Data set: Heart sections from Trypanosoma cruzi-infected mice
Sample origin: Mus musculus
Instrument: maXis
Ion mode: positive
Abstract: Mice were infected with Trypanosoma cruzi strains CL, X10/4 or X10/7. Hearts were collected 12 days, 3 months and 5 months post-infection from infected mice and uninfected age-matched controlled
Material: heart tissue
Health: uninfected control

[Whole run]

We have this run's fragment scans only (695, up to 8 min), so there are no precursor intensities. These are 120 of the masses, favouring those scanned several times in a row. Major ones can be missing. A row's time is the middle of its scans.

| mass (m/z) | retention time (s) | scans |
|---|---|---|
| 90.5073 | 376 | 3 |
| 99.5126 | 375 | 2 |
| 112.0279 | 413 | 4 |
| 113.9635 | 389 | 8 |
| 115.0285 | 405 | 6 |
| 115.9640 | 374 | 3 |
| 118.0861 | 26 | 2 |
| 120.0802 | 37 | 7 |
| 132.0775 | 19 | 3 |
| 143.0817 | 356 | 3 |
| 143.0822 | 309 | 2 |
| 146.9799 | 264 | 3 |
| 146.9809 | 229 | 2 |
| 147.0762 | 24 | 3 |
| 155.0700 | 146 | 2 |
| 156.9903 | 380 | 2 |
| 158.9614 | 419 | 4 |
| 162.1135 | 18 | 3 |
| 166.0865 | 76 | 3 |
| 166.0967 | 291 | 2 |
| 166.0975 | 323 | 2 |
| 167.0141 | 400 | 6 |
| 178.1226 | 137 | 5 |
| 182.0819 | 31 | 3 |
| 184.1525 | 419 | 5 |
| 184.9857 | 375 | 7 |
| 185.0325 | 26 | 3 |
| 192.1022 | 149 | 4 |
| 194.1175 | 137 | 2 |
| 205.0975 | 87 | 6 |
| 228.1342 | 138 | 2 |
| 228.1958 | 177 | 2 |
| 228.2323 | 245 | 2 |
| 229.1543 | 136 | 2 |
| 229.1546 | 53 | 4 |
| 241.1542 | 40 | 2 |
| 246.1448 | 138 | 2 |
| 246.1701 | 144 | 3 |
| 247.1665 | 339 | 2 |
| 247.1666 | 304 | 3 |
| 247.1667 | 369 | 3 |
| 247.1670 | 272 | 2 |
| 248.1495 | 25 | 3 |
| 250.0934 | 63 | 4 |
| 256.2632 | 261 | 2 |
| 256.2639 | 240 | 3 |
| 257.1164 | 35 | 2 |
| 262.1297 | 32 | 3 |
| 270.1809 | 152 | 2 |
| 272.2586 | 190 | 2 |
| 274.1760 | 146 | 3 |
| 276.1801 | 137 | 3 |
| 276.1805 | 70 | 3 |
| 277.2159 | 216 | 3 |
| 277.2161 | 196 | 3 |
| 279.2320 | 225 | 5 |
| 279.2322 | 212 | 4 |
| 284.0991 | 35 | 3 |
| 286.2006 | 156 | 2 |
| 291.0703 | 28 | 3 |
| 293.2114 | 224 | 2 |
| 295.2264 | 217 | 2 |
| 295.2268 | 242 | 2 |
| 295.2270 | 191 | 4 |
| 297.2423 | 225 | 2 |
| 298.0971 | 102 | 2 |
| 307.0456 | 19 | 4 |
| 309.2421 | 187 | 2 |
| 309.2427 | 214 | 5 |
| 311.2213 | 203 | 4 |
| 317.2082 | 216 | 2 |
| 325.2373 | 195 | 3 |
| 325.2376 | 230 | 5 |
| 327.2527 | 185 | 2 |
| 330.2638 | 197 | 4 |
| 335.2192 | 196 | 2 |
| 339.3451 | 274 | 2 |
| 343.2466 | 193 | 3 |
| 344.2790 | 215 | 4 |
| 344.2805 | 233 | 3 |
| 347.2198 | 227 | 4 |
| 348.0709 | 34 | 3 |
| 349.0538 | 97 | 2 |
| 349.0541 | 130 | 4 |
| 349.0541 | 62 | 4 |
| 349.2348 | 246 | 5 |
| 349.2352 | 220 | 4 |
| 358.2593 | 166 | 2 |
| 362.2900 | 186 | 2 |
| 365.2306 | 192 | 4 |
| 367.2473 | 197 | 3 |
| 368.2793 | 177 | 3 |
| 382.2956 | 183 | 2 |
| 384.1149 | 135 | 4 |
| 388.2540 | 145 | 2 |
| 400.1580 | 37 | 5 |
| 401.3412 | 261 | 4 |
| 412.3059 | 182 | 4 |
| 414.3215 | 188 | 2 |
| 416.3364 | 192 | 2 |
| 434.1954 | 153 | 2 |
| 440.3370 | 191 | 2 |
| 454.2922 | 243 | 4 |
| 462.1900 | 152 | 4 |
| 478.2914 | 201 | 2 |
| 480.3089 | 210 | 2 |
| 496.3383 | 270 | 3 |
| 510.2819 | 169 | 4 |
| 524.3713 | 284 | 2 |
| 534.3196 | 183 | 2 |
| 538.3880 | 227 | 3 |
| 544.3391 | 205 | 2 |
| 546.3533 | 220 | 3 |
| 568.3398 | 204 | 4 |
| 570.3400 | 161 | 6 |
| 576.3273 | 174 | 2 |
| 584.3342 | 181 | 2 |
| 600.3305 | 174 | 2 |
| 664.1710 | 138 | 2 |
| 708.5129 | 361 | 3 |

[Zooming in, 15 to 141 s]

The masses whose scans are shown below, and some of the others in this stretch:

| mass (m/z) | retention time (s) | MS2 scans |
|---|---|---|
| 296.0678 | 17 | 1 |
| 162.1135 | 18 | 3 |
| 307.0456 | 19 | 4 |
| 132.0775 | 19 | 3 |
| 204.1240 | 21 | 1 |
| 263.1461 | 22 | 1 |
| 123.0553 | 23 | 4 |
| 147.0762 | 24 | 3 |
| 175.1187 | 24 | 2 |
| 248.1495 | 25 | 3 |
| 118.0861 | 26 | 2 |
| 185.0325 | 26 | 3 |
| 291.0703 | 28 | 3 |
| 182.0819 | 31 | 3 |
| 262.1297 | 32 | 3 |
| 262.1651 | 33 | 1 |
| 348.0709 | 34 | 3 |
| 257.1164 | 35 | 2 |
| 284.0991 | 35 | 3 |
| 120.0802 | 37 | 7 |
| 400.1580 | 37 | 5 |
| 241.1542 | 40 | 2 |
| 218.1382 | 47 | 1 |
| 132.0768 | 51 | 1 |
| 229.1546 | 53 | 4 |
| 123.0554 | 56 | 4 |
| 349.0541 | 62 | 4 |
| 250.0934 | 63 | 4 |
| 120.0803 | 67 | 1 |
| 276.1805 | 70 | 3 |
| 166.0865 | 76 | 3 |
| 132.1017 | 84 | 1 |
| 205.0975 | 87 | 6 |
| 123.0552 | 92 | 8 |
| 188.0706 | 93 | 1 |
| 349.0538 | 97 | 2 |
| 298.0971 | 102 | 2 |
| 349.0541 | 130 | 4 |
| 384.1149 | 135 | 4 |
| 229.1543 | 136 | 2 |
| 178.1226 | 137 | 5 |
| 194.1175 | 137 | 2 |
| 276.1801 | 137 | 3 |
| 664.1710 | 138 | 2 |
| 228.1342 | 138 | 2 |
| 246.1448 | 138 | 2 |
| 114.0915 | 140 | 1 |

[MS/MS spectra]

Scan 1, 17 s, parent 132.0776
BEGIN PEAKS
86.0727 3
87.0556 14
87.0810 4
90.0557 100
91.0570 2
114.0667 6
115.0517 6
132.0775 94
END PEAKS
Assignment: Neutral losses: H2O (water) to 114.0667. C4H9N3O2, seen as [M+H]+. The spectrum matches Creatine, CN(CC(=O)O)C(=N)N (MSI level 2). Belongs to Organic acids and derivatives > Carboxylic acids and derivatives.

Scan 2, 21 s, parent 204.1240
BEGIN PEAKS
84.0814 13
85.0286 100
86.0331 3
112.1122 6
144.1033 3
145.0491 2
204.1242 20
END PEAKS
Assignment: Assigned product ions: 85.0286 C4H5O2+, 84.0814 C5H10N+. Ion formula C9H18NO4+; adduct and structure open. Estimated probability 1.00.

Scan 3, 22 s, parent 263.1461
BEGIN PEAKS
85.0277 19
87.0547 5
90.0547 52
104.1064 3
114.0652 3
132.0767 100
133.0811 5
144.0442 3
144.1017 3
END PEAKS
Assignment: Comes out with scan 1, and the two masses fit one molecule, C4H9N3O2, as [M+H]+ there and [2M+H]+ here. The ion is then C8H19N6O4+.

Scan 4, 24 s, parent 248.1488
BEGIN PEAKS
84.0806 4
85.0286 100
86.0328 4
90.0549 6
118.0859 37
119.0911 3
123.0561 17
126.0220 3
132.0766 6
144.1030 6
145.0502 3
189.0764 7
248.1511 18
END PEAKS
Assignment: Assigned product ions: 189.0764 C8H13O5+, 118.0859 C5H12NO2+, 90.0549 C3H8NO2+, 85.0286 C4H5O2+. acylcarnitine; CAR 4:0;O; C11H21NO5; [M+H]+. Only the carbons, unsaturation and extra oxygens of the chain are known.

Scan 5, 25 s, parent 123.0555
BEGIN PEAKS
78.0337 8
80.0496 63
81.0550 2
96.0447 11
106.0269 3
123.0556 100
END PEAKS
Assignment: Peaks explained: 96.0447 C5H6NO+, 80.0496 C5H6N+, 78.0337 C5H4N+. Ion formula C6H7N2O+; adduct and structure open. Estimated probability 1.00. Likely class: Pyridines and derivatives.

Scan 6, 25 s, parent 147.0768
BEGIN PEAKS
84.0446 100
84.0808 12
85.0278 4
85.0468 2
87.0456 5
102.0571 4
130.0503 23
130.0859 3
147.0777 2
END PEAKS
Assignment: The precursor loses H3N (ammonia) to 130.0503. Putatively Glutamine (C5H10N2O3, [M+H]+): N=C(O)CCC(N)C(=O)O. Class: Organic acids and derivatives > Carboxylic acids and derivatives.

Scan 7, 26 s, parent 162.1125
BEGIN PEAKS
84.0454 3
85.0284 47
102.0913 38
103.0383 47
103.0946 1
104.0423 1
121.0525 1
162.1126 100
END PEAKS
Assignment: Assigned ions: 103.0383 C4H7O3+, 85.0284 C4H5O2+. Ion formula C7H16NO3+; adduct and structure open. Estimated probability 1.00.

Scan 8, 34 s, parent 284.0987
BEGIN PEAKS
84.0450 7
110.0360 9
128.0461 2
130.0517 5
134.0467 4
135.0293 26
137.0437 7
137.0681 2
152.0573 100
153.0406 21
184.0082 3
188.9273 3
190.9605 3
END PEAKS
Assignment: Fragments: 153.0406 C5H5N4O2+, 152.0573 C5H6N5O+. Likely formula C10H13N5O5 ([M+H]+, ion C10H14N5O5+). Estimated probability 0.96. Likely class: Purine nucleosides.
Candidates for C10H13N5O5 [M+H]+, with the chance of each: Guanosine, Nc1nc2c(ncn2C2OC(CO)C(O)C2O)c(=O)[nH]1: 0.41; none of these: 0.59

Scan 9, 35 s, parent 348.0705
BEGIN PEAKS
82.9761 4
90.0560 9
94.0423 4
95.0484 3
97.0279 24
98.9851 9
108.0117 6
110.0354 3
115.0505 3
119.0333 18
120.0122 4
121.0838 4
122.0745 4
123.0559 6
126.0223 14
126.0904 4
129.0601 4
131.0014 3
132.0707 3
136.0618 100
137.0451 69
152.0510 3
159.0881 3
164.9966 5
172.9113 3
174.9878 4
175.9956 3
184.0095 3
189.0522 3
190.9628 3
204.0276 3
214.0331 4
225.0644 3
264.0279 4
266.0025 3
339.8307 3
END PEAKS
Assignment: Assigned ions: 136.0618 C5H6N5+, 97.0279 C5H5O2+. [M+H]+ of C10H14N5O7P. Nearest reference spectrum adenosine 5'-monophosphate, c12ncnc(N)c1ncn2C1OC(COP(=O)(O)O)C(O)C1O; the fit is partial, so an isomer is as likely. Belongs to Purine nucleotides.

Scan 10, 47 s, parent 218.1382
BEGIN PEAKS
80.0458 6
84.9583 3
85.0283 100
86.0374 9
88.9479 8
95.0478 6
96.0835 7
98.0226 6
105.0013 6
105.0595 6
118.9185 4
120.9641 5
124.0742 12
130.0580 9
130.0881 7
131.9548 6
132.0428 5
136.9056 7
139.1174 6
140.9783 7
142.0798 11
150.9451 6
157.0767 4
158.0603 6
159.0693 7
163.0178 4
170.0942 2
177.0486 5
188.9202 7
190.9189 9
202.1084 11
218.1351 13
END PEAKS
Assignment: Fragments: 202.1084 C9H16NO4+, 85.0283 C4H5O2+. Ion formula C10H20NO4+; adduct and structure open. Estimated probability 0.98.

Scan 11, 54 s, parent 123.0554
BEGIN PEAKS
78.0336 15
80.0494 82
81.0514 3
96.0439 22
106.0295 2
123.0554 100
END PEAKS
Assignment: Assigned ions: 96.0439 C5H6NO+, 80.0494 C5H6N+. Ion formula C6H7N2O+; adduct and structure open. Estimated probability 1.00. Likely class: Pyridines and derivatives.

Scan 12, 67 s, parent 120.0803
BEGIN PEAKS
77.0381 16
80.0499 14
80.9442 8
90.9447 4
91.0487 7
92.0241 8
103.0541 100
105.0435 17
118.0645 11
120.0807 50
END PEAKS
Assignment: Assigned ions: 103.0541 C8H7+, 80.0499 C5H6N+, 77.0381 C6H5+. Ion formula C8H10N+; adduct and structure open. Estimated probability 1.00.

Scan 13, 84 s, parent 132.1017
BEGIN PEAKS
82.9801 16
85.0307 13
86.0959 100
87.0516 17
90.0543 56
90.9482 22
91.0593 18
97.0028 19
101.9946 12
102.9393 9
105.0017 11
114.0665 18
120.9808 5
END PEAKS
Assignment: Fragments: 90.0543 C3H8NO2+, 86.0959 C5H12N+. Likely formula C6H13NO2 ([M+H]+, ion C6H14NO2+). Estimated probability 0.92. Likely class: Carboxylic acids and derivatives.
Candidates for C6H13NO2 [M+H]+, with the chance of each: Leucine, CC(C)CC(N)C(=O)O: 0.04; 2-(propan-2-ylamino)propanoic acid, CC(C)NC(C)C(=O)O: 0.03; Isoleucine, CCC(C)C(N)C(=O)O: 0.03; none of these: 0.90

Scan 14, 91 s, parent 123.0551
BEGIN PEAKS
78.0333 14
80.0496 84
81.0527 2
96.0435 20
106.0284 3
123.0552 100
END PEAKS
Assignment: Fragments: 96.0435 C5H6NO+, 80.0496 C5H6N+, 78.0333 C5H4N+. C6H6N2O, seen as [M+H]+; assigned to Nicotinamide, NC(=O)c1cccnc1. Estimated probability 0.91. Likely class: Pyridines and derivatives.
Candidates for C6H6N2O [M+H]+, with the chance of each: Nicotinamide, NC(=O)c1cccnc1: 0.91; none of these: 0.09

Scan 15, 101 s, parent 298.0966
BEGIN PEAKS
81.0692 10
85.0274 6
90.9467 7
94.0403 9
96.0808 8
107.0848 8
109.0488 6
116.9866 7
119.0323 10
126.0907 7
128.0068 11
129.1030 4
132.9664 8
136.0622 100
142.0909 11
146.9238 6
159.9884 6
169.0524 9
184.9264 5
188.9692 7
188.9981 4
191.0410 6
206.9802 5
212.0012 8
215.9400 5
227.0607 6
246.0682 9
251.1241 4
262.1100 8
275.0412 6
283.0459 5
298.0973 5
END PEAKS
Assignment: Peaks explained: 136.0622 C5H6N5+, 81.0692 C6H9+. Likely formula C11H15N5O3S ([M+H]+, ion C11H16N5O3S+). Estimated probability 0.92.

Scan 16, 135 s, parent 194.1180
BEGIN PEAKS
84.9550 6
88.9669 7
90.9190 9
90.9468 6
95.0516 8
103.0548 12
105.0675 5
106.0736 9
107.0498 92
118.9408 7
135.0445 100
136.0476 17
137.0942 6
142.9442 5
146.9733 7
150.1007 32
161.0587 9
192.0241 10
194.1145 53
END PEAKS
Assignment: Neutral losses: C3H9N to 135.0445, C3H9NO2 to 103.0548. Small ions: 107.0498 C7H7O+, 103.0548 C8H7+.

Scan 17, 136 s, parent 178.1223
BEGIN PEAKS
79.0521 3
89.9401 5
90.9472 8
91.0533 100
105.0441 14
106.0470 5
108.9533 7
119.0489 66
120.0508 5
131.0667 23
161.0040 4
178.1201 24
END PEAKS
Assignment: Neutral losses: C3H9N to 119.0489. Ion formula C11H16NO+; adduct and structure open. This scan alone may not settle the call. Estimated probability 0.95.

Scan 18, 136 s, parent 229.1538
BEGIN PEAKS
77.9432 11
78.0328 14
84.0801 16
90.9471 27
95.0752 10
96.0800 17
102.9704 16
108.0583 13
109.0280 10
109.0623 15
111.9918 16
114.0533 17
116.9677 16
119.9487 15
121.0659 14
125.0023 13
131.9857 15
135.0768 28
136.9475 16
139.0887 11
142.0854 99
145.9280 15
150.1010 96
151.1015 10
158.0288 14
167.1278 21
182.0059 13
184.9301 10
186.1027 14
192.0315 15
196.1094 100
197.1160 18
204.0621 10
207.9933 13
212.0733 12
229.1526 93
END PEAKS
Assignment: Small ions: 96.0800 C6H10N+, 84.0801 C5H10N+. Often a marker: 84.0801 (lysine or pipecolate immonium); isomers are possible.

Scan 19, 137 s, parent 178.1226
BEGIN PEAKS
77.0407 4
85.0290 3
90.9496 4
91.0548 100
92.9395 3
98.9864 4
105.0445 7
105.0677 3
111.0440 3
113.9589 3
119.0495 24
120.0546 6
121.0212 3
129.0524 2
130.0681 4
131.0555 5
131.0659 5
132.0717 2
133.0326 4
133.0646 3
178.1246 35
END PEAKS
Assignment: Neutral losses: C3H9N to 119.0495. Ion formula C11H16NO+; adduct and structure open. This scan alone may not settle the call. Estimated probability 0.95.

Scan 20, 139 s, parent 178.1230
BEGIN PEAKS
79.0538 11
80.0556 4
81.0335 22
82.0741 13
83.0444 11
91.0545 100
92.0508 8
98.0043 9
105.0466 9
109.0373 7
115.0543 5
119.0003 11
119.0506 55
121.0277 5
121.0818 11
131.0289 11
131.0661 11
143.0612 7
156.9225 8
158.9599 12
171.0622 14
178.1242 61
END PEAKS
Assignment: Neutral losses: C3H9N to 119.0506. Small ions: 91.0545 C7H7+, 79.0538 C6H7+. Often a marker: 91.0545 (benzyl or tropylium); isomers are possible.

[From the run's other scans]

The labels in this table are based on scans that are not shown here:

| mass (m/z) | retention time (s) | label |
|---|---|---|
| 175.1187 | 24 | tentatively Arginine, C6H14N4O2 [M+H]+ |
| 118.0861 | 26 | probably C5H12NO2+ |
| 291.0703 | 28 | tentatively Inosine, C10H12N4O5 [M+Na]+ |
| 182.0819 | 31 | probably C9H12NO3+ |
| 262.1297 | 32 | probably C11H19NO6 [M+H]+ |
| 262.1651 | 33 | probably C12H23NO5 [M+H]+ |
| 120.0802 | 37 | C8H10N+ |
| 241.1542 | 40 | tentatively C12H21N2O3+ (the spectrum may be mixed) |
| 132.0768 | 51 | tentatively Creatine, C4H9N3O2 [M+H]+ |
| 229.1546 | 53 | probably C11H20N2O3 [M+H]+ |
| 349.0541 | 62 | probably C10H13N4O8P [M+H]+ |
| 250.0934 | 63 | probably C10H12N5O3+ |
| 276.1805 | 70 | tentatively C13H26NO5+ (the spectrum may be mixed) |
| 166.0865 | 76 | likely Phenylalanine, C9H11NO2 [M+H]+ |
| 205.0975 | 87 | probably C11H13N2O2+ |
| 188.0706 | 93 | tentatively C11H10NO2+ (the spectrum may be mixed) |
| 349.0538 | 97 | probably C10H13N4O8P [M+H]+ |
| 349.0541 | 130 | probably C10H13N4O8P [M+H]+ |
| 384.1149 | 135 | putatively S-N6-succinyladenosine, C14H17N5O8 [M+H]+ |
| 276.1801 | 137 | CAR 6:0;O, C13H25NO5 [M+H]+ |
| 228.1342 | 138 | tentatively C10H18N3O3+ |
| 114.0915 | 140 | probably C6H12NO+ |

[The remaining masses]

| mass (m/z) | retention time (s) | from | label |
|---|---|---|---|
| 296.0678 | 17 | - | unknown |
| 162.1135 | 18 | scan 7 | C7H16NO3+ |
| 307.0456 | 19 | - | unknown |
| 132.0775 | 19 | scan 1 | putatively Creatine, C4H9N3O2 [M+H]+ |
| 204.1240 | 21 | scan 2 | C9H18NO4+ |
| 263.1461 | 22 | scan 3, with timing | probably [2M+H]+ of the molecule that gives 132.0775 (putatively Creatine) |
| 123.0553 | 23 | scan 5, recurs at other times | C6H7N2O+ (perhaps background, or a peak's tail) |
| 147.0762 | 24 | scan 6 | putatively Glutamine, C5H10N2O3 [M+H]+ |
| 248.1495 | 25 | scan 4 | CAR 4:0;O, C11H21NO5 [M+H]+ |
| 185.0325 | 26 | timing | probably [M+K]+ of the molecule that gives 147.0762 (putatively Glutamine) |
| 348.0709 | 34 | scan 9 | tentatively adenosine 5'-monophosphate or an isomer, C10H14N5O7P [M+H]+ |
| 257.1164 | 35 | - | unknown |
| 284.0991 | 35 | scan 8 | probably C10H13N5O5 [M+H]+ |
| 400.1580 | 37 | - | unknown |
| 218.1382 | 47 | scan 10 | C10H20NO4+ |
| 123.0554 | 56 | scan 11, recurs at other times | C6H7N2O+ (perhaps background, or a peak's tail) |
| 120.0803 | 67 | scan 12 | C8H10N+ |
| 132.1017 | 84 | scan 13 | probably C6H13NO2 [M+H]+ |
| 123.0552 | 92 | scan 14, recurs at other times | Nicotinamide, C6H6N2O [M+H]+ (perhaps background, or a peak's tail) |
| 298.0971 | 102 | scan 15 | probably C11H15N5O3S [M+H]+ |
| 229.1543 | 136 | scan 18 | unknown |
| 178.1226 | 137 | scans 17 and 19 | probably C11H16NO+ |
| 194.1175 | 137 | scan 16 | unknown |
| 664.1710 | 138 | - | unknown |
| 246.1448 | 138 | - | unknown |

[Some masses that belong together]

- At 19 s, 2 masses probably come from one molecule, putatively Creatine (C4H9N3O2): 132.0775 [M+H]+ and 263.1461 [2M+H]+.
- At 24 s, 2 masses probably come from one molecule, putatively Glutamine (C5H10N2O3): 147.0762 [M+H]+ and 185.0325 [M+K]+.